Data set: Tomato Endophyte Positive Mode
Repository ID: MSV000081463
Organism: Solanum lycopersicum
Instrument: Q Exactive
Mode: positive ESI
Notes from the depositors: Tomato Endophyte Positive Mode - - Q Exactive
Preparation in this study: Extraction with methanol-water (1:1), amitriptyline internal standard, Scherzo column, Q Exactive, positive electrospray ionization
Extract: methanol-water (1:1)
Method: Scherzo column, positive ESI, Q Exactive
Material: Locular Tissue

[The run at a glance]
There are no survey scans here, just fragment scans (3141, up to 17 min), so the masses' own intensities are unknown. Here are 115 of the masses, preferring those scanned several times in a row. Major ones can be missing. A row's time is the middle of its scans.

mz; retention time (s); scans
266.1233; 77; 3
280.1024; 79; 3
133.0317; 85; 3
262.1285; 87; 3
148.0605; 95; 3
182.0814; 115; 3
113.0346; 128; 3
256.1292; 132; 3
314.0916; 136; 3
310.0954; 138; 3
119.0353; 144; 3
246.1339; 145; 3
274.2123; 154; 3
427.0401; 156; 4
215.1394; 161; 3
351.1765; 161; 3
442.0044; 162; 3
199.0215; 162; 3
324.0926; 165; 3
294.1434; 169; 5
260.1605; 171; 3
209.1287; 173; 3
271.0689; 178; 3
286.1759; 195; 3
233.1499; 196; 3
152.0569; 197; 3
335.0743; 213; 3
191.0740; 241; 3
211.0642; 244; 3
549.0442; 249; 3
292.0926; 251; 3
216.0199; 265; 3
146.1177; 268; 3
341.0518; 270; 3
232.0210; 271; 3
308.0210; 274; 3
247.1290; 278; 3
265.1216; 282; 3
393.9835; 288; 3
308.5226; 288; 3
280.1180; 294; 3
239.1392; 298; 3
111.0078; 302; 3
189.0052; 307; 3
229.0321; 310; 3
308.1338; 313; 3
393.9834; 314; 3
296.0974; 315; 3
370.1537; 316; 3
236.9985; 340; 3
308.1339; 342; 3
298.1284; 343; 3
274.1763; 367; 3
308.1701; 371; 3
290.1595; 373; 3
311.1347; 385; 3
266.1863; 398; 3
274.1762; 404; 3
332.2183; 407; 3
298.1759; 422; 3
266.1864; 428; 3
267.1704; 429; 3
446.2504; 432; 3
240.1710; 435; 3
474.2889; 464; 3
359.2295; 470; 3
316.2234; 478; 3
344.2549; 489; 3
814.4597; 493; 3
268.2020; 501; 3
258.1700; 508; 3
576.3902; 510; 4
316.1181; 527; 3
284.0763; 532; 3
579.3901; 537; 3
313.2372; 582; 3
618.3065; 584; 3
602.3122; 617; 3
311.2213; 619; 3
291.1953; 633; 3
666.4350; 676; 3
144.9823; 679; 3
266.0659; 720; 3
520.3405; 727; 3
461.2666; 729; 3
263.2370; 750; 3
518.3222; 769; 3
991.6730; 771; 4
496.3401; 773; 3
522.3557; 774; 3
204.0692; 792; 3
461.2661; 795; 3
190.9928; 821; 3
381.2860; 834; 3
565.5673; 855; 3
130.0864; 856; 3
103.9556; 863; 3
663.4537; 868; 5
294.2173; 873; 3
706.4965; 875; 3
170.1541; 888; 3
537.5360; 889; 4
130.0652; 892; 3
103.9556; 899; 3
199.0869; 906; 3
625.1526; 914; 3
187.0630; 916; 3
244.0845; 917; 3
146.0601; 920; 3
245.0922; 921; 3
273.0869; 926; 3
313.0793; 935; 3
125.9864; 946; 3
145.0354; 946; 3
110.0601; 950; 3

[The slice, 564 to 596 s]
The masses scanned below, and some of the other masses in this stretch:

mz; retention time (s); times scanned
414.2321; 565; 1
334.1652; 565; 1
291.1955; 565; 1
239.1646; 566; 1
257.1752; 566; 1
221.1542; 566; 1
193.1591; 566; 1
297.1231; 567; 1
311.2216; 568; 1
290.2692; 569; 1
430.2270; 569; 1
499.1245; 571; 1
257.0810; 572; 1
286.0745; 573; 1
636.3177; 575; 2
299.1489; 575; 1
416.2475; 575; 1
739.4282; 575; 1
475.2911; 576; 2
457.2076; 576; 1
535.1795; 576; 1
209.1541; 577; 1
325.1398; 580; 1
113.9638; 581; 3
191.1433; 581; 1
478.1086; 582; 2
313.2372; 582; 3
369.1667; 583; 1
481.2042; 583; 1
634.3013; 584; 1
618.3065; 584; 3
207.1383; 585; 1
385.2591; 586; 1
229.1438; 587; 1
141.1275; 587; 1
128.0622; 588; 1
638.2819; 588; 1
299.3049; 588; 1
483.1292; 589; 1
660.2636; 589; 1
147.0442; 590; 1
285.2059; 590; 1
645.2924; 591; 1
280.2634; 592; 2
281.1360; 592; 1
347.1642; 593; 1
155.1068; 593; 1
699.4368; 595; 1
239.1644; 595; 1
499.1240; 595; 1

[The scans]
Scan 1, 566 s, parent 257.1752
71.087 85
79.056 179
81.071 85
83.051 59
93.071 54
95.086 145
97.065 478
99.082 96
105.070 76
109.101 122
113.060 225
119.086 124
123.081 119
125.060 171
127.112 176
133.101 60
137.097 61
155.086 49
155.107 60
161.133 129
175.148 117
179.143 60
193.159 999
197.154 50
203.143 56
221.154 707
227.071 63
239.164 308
The ion is C14H25O4+. Estimated probability 1.00.
Peak assignments:
  95.086 C7H11+ (loss of C7H14O4)
  97.065 C6H9O+ (loss of C8H16O3)
  105.070 C8H9+
  109.101 C8H13+ (loss of C6H12O4)
  113.060 C6H9O2+ (loss of C8H16O2)
  119.086 C9H11+
  123.081 C8H11O+ (loss of C6H14O3)
  125.060 C7H9O2+ (loss of C7H16O2)
  127.112 C8H15O+ (loss of C6H10O3)
  133.101 C10H13+
  137.097 C9H13O+ (loss of C5H12O3)
  155.086 C12H11+
  155.107 C9H15O2+ (loss of C5H10O2)
  161.133 C12H17+
  175.148 C13H19+
  179.143 C12H19O+ (loss of C2H6O3)
  193.159 C13H21O+ (loss of CH2O2 + H2O)
  197.154 C12H21O2+ (loss of C2H4O2)
  203.143 C14H19O+ (loss of 3 H2O)
  221.154 C14H21O2+ (loss of 2 H2O)
  239.164 C14H23O3+ (loss of H2O)

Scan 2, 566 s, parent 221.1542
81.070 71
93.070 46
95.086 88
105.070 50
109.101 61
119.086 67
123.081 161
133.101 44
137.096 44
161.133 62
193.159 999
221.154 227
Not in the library, but it fragments like Safranal (CC1=C(C=O)C(C)(C)CC=C1) offset by +70.0419 = +C4H6O. Formula C14H20O2, [M+H]+. The link is tentative.
Peak assignments:
  81.070 C6H9+ (loss of C8H12O2)
  93.070 C7H9+ (loss of C7H12O2)
  95.086 C7H11+ (loss of C7H10O2)
  105.070 C8H9+ (loss of C6H12O2)
  109.101 C8H13+ (loss of C6H8O2)
  123.081 C8H11O+ (loss of C6H10O)
  133.101 C10H13+ (loss of C4H8O2)
  137.096 C9H13O+ (loss of C5H8O)
  193.159 C13H21O+ (loss of CO)
  221.154 C14H21O2+ precursor

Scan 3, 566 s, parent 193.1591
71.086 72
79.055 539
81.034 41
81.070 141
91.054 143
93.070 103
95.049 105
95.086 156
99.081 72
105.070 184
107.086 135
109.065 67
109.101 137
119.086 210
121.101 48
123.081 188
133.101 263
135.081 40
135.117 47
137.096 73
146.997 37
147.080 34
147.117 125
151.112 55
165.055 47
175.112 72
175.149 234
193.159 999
The ion is C13H21O+. Estimated probability 1.00.
Peak assignments:
  71.086 C5H11+ (loss of C8H10O)
  79.055 C6H7+ (loss of C7H14O)
  81.034 C5H5O+ (loss of C8H16)
  81.070 C6H9+ (loss of C7H12O)
  91.054 C7H7+ (loss of C6H14O)
  93.070 C7H9+ (loss of C6H12O)
  95.049 C6H7O+ (loss of C7H14)
  95.086 C7H11+ (loss of C6H10O)
  99.081 C6H11O+ (loss of C7H10)
  105.070 C8H9+ (loss of C5H12O)
  107.086 C8H11+ (loss of C5H10O)
  109.065 C7H9O+ (loss of C6H12)
  109.101 C8H13+ (loss of C5H8O)
  119.086 C9H11+ (loss of C4H10O)
  121.101 C9H13+ (loss of C4H8O)
  123.081 C8H11O+ (loss of C5H10)
  133.101 C10H13+ (loss of C3H8O)
  135.081 C9H11O+ (loss of C4H10)
  135.117 C10H15+ (loss of C3H6O)
  137.096 C9H13O+ (loss of C4H8)
  147.117 C11H15+ (loss of C2H6O)
  151.112 C10H15O+ (loss of C3H6)
  175.149 C13H19+ (loss of H2O)
  193.159 C13H21O+ precursor

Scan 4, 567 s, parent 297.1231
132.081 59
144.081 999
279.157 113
Likely formula C17H16N2O3 ([M+H]+, ion C17H17N2O3+). Estimated probability 0.73. Likely class: Indoles and derivatives.
Peak assignments:
  132.081 C9H10N+ (loss of C8H7NO3)
  144.081 C10H10N+ (loss of C7H7NO3)
Structure candidates for C17H16N2O3 [M+H]+, most likely first:
  O=C(O)c1ccc(O)c(NCCc2c[nH]c3ccccc23)c1 (in silico): 14%
  something else: 86%

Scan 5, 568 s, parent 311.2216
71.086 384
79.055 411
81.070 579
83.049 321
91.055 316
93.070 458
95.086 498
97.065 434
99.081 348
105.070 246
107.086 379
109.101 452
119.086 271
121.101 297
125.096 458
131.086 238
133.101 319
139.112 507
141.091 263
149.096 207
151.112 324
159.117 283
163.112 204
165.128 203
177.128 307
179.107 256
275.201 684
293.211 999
The ion is C18H31O4+. Estimated probability 1.00.
Peak assignments:
  71.086 C5H11+
  79.055 C6H7+
  81.070 C6H9+
  83.049 C5H7O+
  91.055 C7H7+
  93.070 C7H9+
  95.086 C7H11+
  97.065 C6H9O+
  99.081 C6H11O+
  105.070 C8H9+
  107.086 C8H11+
  109.101 C8H13+
  119.086 C9H11+ (loss of C9H20O4)
  121.101 C9H13+ (loss of C9H18O4)
  125.096 C8H13O+ (loss of C10H18O3)
  131.086 C10H11+
  133.101 C10H13+ (loss of C8H18O4)
  139.112 C9H15O+ (loss of C9H16O3)
  141.091 C8H13O2+ (loss of C10H18O2)
  149.096 C10H13O+ (loss of C8H18O3)
  151.112 C10H15O+ (loss of C8H16O3)
  159.117 C12H15+
  163.112 C11H15O+ (loss of C7H16O3)
  165.128 C11H17O+ (loss of C7H14O3)
  177.128 C12H17O+ (loss of C6H14O3)
  179.107 C11H15O2+ (loss of C7H16O2)
  275.201 C18H27O2+ (loss of 2 H2O)
  293.211 C18H29O3+ (loss of H2O)

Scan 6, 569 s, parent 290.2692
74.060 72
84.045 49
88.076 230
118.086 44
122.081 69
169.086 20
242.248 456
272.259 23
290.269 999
Best ion formula, uncertain: C16H36NO3+. Estimated probability 0.50.
Peak assignments:
  74.060 C3H8NO+
  84.045 C4H6NO+
  88.076 C4H10NO+
  118.086 C5H12NO2+ (loss of C11H24O)
  122.081 C4H12NO3+ (loss of C12H24)
  242.248 C15H32NO+ (loss of CH4O2)
  272.259 C16H34NO2+ (loss of H2O)
  290.269 C16H36NO3+ precursor

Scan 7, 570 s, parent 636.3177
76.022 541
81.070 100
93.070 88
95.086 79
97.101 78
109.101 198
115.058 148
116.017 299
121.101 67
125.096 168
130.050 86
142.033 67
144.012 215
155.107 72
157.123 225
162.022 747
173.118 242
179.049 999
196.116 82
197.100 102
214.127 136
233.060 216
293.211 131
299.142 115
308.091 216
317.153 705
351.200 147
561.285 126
Likely formula C28H49N3O11S ([M+H]+, ion C28H50N3O11S+). Estimated probability 0.76. Likely class: Carboxylic acids and derivatives.
Peak assignments:
  76.022 C2H6NS+
  81.070 C6H9+
  93.070 C7H9+
  95.086 C7H11+
  97.101 C7H13+
  109.101 C8H13+
  115.058 C6H11S+
  116.017 C4H6NOS+
  121.101 C9H13+
  125.096 C8H13O+
  130.050 C5H8NO3+
  142.033 C6H8NOS+
  144.012 C5H6NO2S+
  155.107 C9H15O2+
  157.123 C9H17O2+
  162.022 C5H8NO3S+
  173.118 C9H17O3+
  196.116 C11H18NS+
  197.100 C11H17OS+
  214.127 C11H20NOS+
  293.211 C18H29O3+
  351.200 C20H31O3S+
  561.285 C26H45N2O9S+ (loss of C2H5NO2)

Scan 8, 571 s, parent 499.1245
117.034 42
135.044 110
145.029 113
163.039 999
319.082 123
C25H24O12, seen as [M+H-H2O]+. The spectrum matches Isochlorogenic acid A, C1(OC(=O)C=Cc2ccc(O)c(O)c2)CC(O)(C(=O)O)CC(OC(=O)C=Cc2ccc(O)c(O)c2)C1O (MSI level 2). Ambiguous: Cynarin (O=C(C=Cc1ccc(O)c(O)c1)OC1CC(OC(=O)C=Cc2ccc(O)c(O)c2)(C(=O)O)CC(O)C1O) fits too. Class: Organic oxygen compounds / Organooxygen compounds.
Peak assignments:
  117.034 C8H5O+
  135.044 C8H7O2+
  145.029 C9H5O2+
  163.039 C9H7O3+
  319.082 C16H15O7+ (loss of C9H8O4)

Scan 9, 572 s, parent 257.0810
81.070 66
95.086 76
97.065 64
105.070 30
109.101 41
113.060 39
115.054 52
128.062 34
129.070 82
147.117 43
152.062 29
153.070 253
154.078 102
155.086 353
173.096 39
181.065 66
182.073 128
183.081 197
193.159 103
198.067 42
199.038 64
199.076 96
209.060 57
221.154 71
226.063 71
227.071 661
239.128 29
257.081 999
The ion is C15H13O4+. Estimated probability 0.99.
Peak assignments:
  105.070 C8H9+ (loss of C7H4O4)
  115.054 C9H7+ (loss of C6H6O4)
  129.070 C10H9+ (loss of C5H4O4)
  153.070 C12H9+ (loss of C3H4O4)
  154.078 C12H10+•
  155.086 C12H11+ (loss of C3H2O4)
  173.096 C12H13O+ (loss of C3O3)
  181.065 C13H9O+ (loss of C2H4O3)
  182.073 C13H10O+•
  183.081 C13H11O+ (loss of C2H2O3)
  199.076 C13H11O2+ (loss of C2H2O2)
  209.060 C14H9O2+ (loss of CH4O2)
  226.063 C14H10O3+•
  227.071 C14H11O3+ (loss of CH2O)
  257.081 C15H13O4+ precursor

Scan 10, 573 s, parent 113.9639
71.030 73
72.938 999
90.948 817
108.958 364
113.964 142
Probably not a sample metabolite as such: iron adduct ion, FeC2H4NO+. Estimated probability 0.97.

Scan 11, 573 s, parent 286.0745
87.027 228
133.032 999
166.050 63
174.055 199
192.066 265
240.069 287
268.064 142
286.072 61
Likely formula C12H15NO5S ([M+H]+, ion C12H16NO5S+). Estimated probability 0.99.
Peak assignments:
  87.027 C4H7S+ (loss of C8H9NO5)
  133.032 C5H9O2S+ (loss of C7H7NO3)
  166.050 C8H8NO3+ (loss of C4H8O2S)
  174.055 C10H8NO2+
  192.066 C10H10NO3+ (loss of C2H6O2S)
  240.069 C11H14NO3S+ (loss of CH2O2)
  268.064 C12H14NO4S+ (loss of H2O)
  286.072 C12H16NO5S+ precursor
Structure candidates for C12H15NO5S [M+H]+, most likely first:
  CSCCC(Nc1cc(C(=O)O)ccc1O)C(=O)O (in silico): 17%
  CSCCC(Nc1c(O)cccc1C(=O)O)C(=O)O (in silico): 3%
  something else: 80%

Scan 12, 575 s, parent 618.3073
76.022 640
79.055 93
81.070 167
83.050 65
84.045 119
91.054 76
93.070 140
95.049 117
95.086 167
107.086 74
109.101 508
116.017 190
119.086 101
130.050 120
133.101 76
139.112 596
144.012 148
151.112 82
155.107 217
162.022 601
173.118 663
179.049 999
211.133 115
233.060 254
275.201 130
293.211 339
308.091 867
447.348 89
Likely formula C28H47N3O10S ([M+H]+, ion C28H48N3O10S+). Estimated probability 0.71. Likely class: Carboxylic acids and derivatives.
Peak assignments:
  76.022 C2H6NS+
  79.055 C6H7+
  81.070 C6H9+
  83.050 C5H7O+
  84.045 C4H6NO+
  91.054 C7H7+
  93.070 C7H9+
  95.049 C6H7O+
  95.086 C7H11+
  107.086 C8H11+
  109.101 C8H13+
  116.017 C4H6NOS+
  119.086 C9H11+
  130.050 C5H8NO3+
  133.101 C10H13+
  139.112 C9H15O+
  144.012 C5H6NO2S+
  151.112 C10H15O+
  155.107 C9H15O2+
  162.022 C5H8NO3S+
  173.118 C9H17O3+
  211.133 C12H19O3+
  275.201 C18H27O2+
  293.211 C18H29O3+

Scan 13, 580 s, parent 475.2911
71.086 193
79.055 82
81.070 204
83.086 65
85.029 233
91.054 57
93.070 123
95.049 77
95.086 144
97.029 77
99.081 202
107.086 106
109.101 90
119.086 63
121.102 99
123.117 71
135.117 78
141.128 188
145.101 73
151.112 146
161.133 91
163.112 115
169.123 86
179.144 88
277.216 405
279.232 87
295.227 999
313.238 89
Best ion formula, uncertain: C24H43O9+. Estimated probability 0.76.
Peak assignments:
  71.086 C5H11+
  79.055 C6H7+
  81.070 C6H9+
  83.086 C6H11+
  85.029 C4H5O2+
  91.054 C7H7+
  93.070 C7H9+
  95.049 C6H7O+
  95.086 C7H11+
  97.029 C5H5O2+
  99.081 C6H11O+
  107.086 C8H11+
  109.101 C8H13+
  119.086 C9H11+
  121.102 C9H13+
  123.117 C9H15+
  135.117 C10H15+
  141.128 C9H17O+
  145.101 C11H13+
  151.112 C10H15O+
  161.133 C12H17+
  163.112 C11H15O+
  169.123 C10H17O2+
  179.144 C12H19O+
  277.216 C18H29O2+ (loss of C6H14O7)
  279.232 C18H31O2+ (loss of C6H12O7)
  295.227 C18H31O3+ (loss of C6H12O6)
  313.238 C18H33O4+ (loss of C6H10O5)

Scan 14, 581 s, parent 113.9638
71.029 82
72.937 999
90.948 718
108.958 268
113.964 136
Probably not a sample metabolite as such: iron adduct ion, FeC2H4NO+. Estimated probability 0.97.

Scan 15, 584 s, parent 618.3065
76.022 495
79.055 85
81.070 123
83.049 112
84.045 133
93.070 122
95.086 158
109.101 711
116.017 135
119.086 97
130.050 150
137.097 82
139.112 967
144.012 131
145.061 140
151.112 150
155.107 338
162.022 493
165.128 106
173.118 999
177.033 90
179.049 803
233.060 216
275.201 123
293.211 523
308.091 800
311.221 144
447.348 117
Likely formula C28H47N3O10S ([M+H]+, ion C28H48N3O10S+). Estimated probability 0.71.
Peak assignments:
  76.022 C2H6NS+
  79.055 C6H7+
  81.070 C6H9+
  83.049 C5H7O+
  84.045 C4H6NO+
  93.070 C7H9+
  95.086 C7H11+
  109.101 C8H13+
  116.017 C4H6NOS+
  119.086 C9H11+
  130.050 C5H8NO3+
  137.097 C9H13O+
  139.112 C9H15O+
  144.012 C5H6NO2S+
  145.061 C5H9N2O3+
  151.112 C10H15O+
  155.107 C9H15O2+
  162.022 C5H8NO3S+
  165.128 C11H17O+
  173.118 C9H17O3+
  275.201 C18H27O2+
  293.211 C18H29O3+
  311.221 C18H31O4+
  447.348 C26H45N3O3+•

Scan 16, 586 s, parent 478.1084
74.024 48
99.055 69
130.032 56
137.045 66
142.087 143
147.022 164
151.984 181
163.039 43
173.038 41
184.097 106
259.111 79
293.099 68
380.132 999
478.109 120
Precursor loses H3PO4 to 380.132. Small ions: 142.087 C7H12NO2+, 99.055 C4H7N2O+. No confident formula. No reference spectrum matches.

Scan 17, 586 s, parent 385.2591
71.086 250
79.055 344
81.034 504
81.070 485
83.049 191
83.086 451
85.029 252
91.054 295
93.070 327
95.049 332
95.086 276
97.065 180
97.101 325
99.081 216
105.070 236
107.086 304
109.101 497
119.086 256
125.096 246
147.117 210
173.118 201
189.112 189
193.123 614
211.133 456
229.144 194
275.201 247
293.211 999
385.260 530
The ion is C21H37O6+. Estimated probability 0.98.
Peak assignments:
  71.086 C5H11+
  79.055 C6H7+
  81.034 C5H5O+
  81.070 C6H9+
  83.049 C5H7O+
  83.086 C6H11+
  85.029 C4H5O2+
  91.054 C7H7+
  93.070 C7H9+
  95.049 C6H7O+
  95.086 C7H11+
  97.065 C6H9O+
  97.101 C7H13+
  99.081 C6H11O+
  105.070 C8H9+
  107.086 C8H11+
  109.101 C8H13+
  119.086 C9H11+
  125.096 C8H13O+
  147.117 C11H15+
  173.118 C9H17O3+
  189.112 C9H17O4+ (loss of C12H20O2)
  193.123 C12H17O2+ (loss of C9H20O4)
  211.133 C12H19O3+ (loss of C9H18O3)
  229.144 C12H21O4+ (loss of C9H16O2)
  275.201 C18H27O2+
  293.211 C18H29O3+ (loss of C3H8O3)
  385.260 C21H37O6+ precursor

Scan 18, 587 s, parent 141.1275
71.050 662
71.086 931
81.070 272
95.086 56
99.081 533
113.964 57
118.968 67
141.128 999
The ion is C9H17O+. Estimated probability 1.00.
Peak assignments:
  71.050 C4H7O+ (loss of C5H10)
  71.086 C5H11+ (loss of C4H6O)
  81.070 C6H9+ (loss of C3H8O)
  95.086 C7H11+ (loss of C2H6O)
  99.081 C6H11O+ (loss of C3H6)
  141.128 C9H17O+ precursor

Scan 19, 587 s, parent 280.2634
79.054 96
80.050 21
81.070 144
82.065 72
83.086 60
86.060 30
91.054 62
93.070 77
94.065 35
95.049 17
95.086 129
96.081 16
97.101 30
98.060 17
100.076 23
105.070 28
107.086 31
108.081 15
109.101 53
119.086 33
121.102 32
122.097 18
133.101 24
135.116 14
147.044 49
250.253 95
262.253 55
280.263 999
Tentatively the lipid SPB 18:2;O2 (C18H35NO2, [M+H-H2O]+). Estimated probability 0.61.
Peak assignments:
  79.054 C6H7+
  80.050 C5H6N+
  81.070 C6H9+ (loss of C12H25NO)
  82.065 C5H8N+ (loss of C13H26O)
  83.086 C6H11+ (loss of C12H23NO)
  86.060 C4H8NO+ (loss of C14H26)
  91.054 C7H7+
  93.070 C7H9+ (loss of C11H25NO)
  94.065 C6H8N+ (loss of C12H26O)
  95.049 C6H7O+ (loss of C12H27N)
  95.086 C7H11+ (loss of C11H23NO)
  96.081 C6H10N+ (loss of C12H24O)
  97.101 C7H13+ (loss of C11H21NO)
  98.060 C5H8NO+ (loss of C13H26)
  100.076 C5H10NO+ (loss of C13H24)
  105.070 C8H9+
  107.086 C8H11+ (loss of C10H23NO)
  108.081 C7H10N+ (loss of C11H24O)
  109.101 C8H13+ (loss of C10H21NO)
  119.086 C9H11+
  121.102 C9H13+ (loss of C9H21NO)
  122.097 C8H12N+ (loss of C10H22O)
  133.101 C10H13+
  135.116 C10H15+ (loss of C8H19NO)
  250.253 C17H32N+ (loss of CH2O)
  262.253 C18H32N+ (loss of H2O)
  280.263 C18H34NO+ precursor

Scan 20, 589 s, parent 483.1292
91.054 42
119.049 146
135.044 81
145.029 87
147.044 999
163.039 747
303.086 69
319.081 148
Level 3: related to the [M+H-H2O]+ ion of 4-Caffeoyl-5-feruloylquinic acid, COc1cc(C=CC(=O)OC2CC(O)(C(=O)O)CC(O)C2OC(=O)C=Cc2ccc(O)c(O)c2)ccc1O, with -CH2O (-30.0106 Da). Ion formula C25H23O10+. Treat the relationship as a lead only.
Peak assignments:
  135.044 C8H7O2+
  145.029 C9H5O2+
  147.044 C9H7O2+
  163.039 C9H7O3+
  303.086 C16H15O6+ (loss of C9H8O4)
  319.081 C16H15O7+ (loss of C9H8O3)

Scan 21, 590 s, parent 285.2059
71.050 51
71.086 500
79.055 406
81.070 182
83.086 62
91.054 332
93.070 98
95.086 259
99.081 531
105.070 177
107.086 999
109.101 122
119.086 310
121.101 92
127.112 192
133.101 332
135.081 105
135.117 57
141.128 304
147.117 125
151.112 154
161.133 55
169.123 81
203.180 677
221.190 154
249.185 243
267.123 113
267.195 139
Likely formula C16H28O4 ([M+H]+, ion C16H29O4+). Estimated probability 0.81.
Peak assignments:
  71.050 C4H7O+
  71.086 C5H11+
  79.055 C6H7+
  81.070 C6H9+
  83.086 C6H11+
  91.054 C7H7+
  93.070 C7H9+ (loss of C9H20O4)
  95.086 C7H11+ (loss of C9H18O4)
  99.081 C6H11O+ (loss of C10H18O3)
  105.070 C8H9+
  107.086 C8H11+ (loss of C8H18O4)
  109.101 C8H13+ (loss of C8H16O4)
  119.086 C9H11+
  121.101 C9H13+ (loss of C7H16O4)
  127.112 C8H15O+ (loss of C8H14O3)
  133.101 C10H13+
  135.081 C9H11O+
  135.117 C10H15+ (loss of C6H14O4)
  141.128 C9H17O+ (loss of C7H12O3)
  147.117 C11H15+
  151.112 C10H15O+ (loss of C6H14O3)
  169.123 C10H17O2+ (loss of C6H12O2)
  203.180 C15H23+
  221.190 C15H25O+ (loss of CH2O2 + H2O)
  249.185 C16H25O2+ (loss of 2 H2O)
  267.195 C16H27O3+ (loss of H2O)

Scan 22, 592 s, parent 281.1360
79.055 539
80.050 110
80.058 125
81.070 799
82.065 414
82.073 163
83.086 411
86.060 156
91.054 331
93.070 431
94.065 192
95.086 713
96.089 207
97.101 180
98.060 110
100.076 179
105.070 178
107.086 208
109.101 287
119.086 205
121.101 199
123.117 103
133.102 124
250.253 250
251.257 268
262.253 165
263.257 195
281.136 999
The ion is C13H22NaO5+. This ion alone may not settle the call. Estimated probability 0.94.
Peak assignments:
  79.055 C6H7+
  81.070 C6H9+
  83.086 C6H11+ (loss of C7H11NaO5)
  91.054 C7H7+
  93.070 C7H9+ (loss of C6H13NaO5)
  95.086 C7H11+ (loss of C6H11NaO5)
  97.101 C7H13+ (loss of C6H9NaO5)
  105.070 C8H9+
  107.086 C8H11+ (loss of C5H11NaO5)
  109.101 C8H13+ (loss of C5H9NaO5)
  119.086 C9H11+
  121.101 C9H13+ (loss of C4H9NaO5)
  123.117 C9H15+ (loss of C4H7NaO5)
  133.102 C10H13+
  281.136 C13H22NaO5+ precursor

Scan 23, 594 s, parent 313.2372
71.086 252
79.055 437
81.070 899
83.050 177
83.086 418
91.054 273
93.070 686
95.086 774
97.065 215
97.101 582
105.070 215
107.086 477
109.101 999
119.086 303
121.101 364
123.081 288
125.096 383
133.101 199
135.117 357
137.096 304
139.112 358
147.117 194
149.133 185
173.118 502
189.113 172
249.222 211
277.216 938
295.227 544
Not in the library, but it fragments like FA 18:2;O offset by +15.9949 = +O. Formula C18H32O4, [M+H]+. The scaffold is a hypothesis.
Peak assignments:
  71.086 C5H11+
  79.055 C6H7+
  81.070 C6H9+
  83.050 C5H7O+
  83.086 C6H11+
  91.054 C7H7+
  93.070 C7H9+
  95.086 C7H11+
  97.065 C6H9O+
  97.101 C7H13+
  105.070 C8H9+
  107.086 C8H11+
  109.101 C8H13+
  119.086 C9H11+
  121.101 C9H13+ (loss of C9H20O4)
  123.081 C8H11O+ (loss of C10H22O3)
  125.096 C8H13O+ (loss of C10H20O3)
  133.101 C10H13+
  135.117 C10H15+ (loss of C8H18O4)
  137.096 C9H13O+ (loss of C9H20O3)
  139.112 C9H15O+ (loss of C9H18O3)
  147.117 C11H15+
  149.133 C11H17+ (loss of C7H16O4)
  189.113 C9H17O4+ (loss of C9H16)
  277.216 C18H29O2+ (loss of 2 H2O)
  295.227 C18H31O3+ (loss of H2O)

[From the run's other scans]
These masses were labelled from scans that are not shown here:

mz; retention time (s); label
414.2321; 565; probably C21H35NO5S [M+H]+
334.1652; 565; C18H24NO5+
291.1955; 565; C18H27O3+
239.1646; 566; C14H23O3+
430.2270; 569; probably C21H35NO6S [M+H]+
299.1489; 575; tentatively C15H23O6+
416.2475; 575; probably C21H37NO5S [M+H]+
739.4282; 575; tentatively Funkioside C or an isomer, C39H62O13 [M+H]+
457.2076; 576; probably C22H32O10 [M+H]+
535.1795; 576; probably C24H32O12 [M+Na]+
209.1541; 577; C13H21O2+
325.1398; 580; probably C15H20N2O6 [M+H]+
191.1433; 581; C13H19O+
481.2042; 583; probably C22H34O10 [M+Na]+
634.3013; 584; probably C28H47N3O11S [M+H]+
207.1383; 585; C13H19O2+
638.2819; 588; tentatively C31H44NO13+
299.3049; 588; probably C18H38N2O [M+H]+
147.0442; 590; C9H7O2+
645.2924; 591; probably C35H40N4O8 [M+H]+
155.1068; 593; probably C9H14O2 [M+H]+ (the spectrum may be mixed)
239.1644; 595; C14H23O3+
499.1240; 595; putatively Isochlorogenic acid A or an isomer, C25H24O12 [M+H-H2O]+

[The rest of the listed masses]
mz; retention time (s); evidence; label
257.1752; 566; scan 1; C14H25O4+
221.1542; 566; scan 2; probably C14H20O2 [M+H]+
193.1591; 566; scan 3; C13H21O+
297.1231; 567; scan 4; probably C17H16N2O3 [M+H]+
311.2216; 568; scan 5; C18H31O4+
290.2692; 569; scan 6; tentatively C16H36NO3+
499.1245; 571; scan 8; putatively Isochlorogenic acid A or an isomer, C25H24O12 [M+H-H2O]+
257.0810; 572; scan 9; C15H13O4+
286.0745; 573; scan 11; probably C12H15NO5S [M+H]+
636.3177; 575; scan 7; probably C28H49N3O11S [M+H]+
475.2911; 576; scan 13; tentatively C24H43O9+
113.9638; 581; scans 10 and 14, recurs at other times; probably an iron adduct ion (perhaps background, or a peak's tail)
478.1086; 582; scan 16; unlabelled
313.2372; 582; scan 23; probably C18H32O4 [M+H]+
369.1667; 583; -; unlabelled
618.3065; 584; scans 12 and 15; probably C28H47N3O10S [M+H]+
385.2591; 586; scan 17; C21H37O6+
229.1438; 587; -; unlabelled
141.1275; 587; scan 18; C9H17O+
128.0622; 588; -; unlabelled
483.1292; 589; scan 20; C25H23O10+
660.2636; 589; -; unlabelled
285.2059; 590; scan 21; probably C16H28O4 [M+H]+
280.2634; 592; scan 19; tentatively SPB 18:2;O2, C18H35NO2 [M+H-H2O]+
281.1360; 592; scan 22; probably C13H22NaO5+
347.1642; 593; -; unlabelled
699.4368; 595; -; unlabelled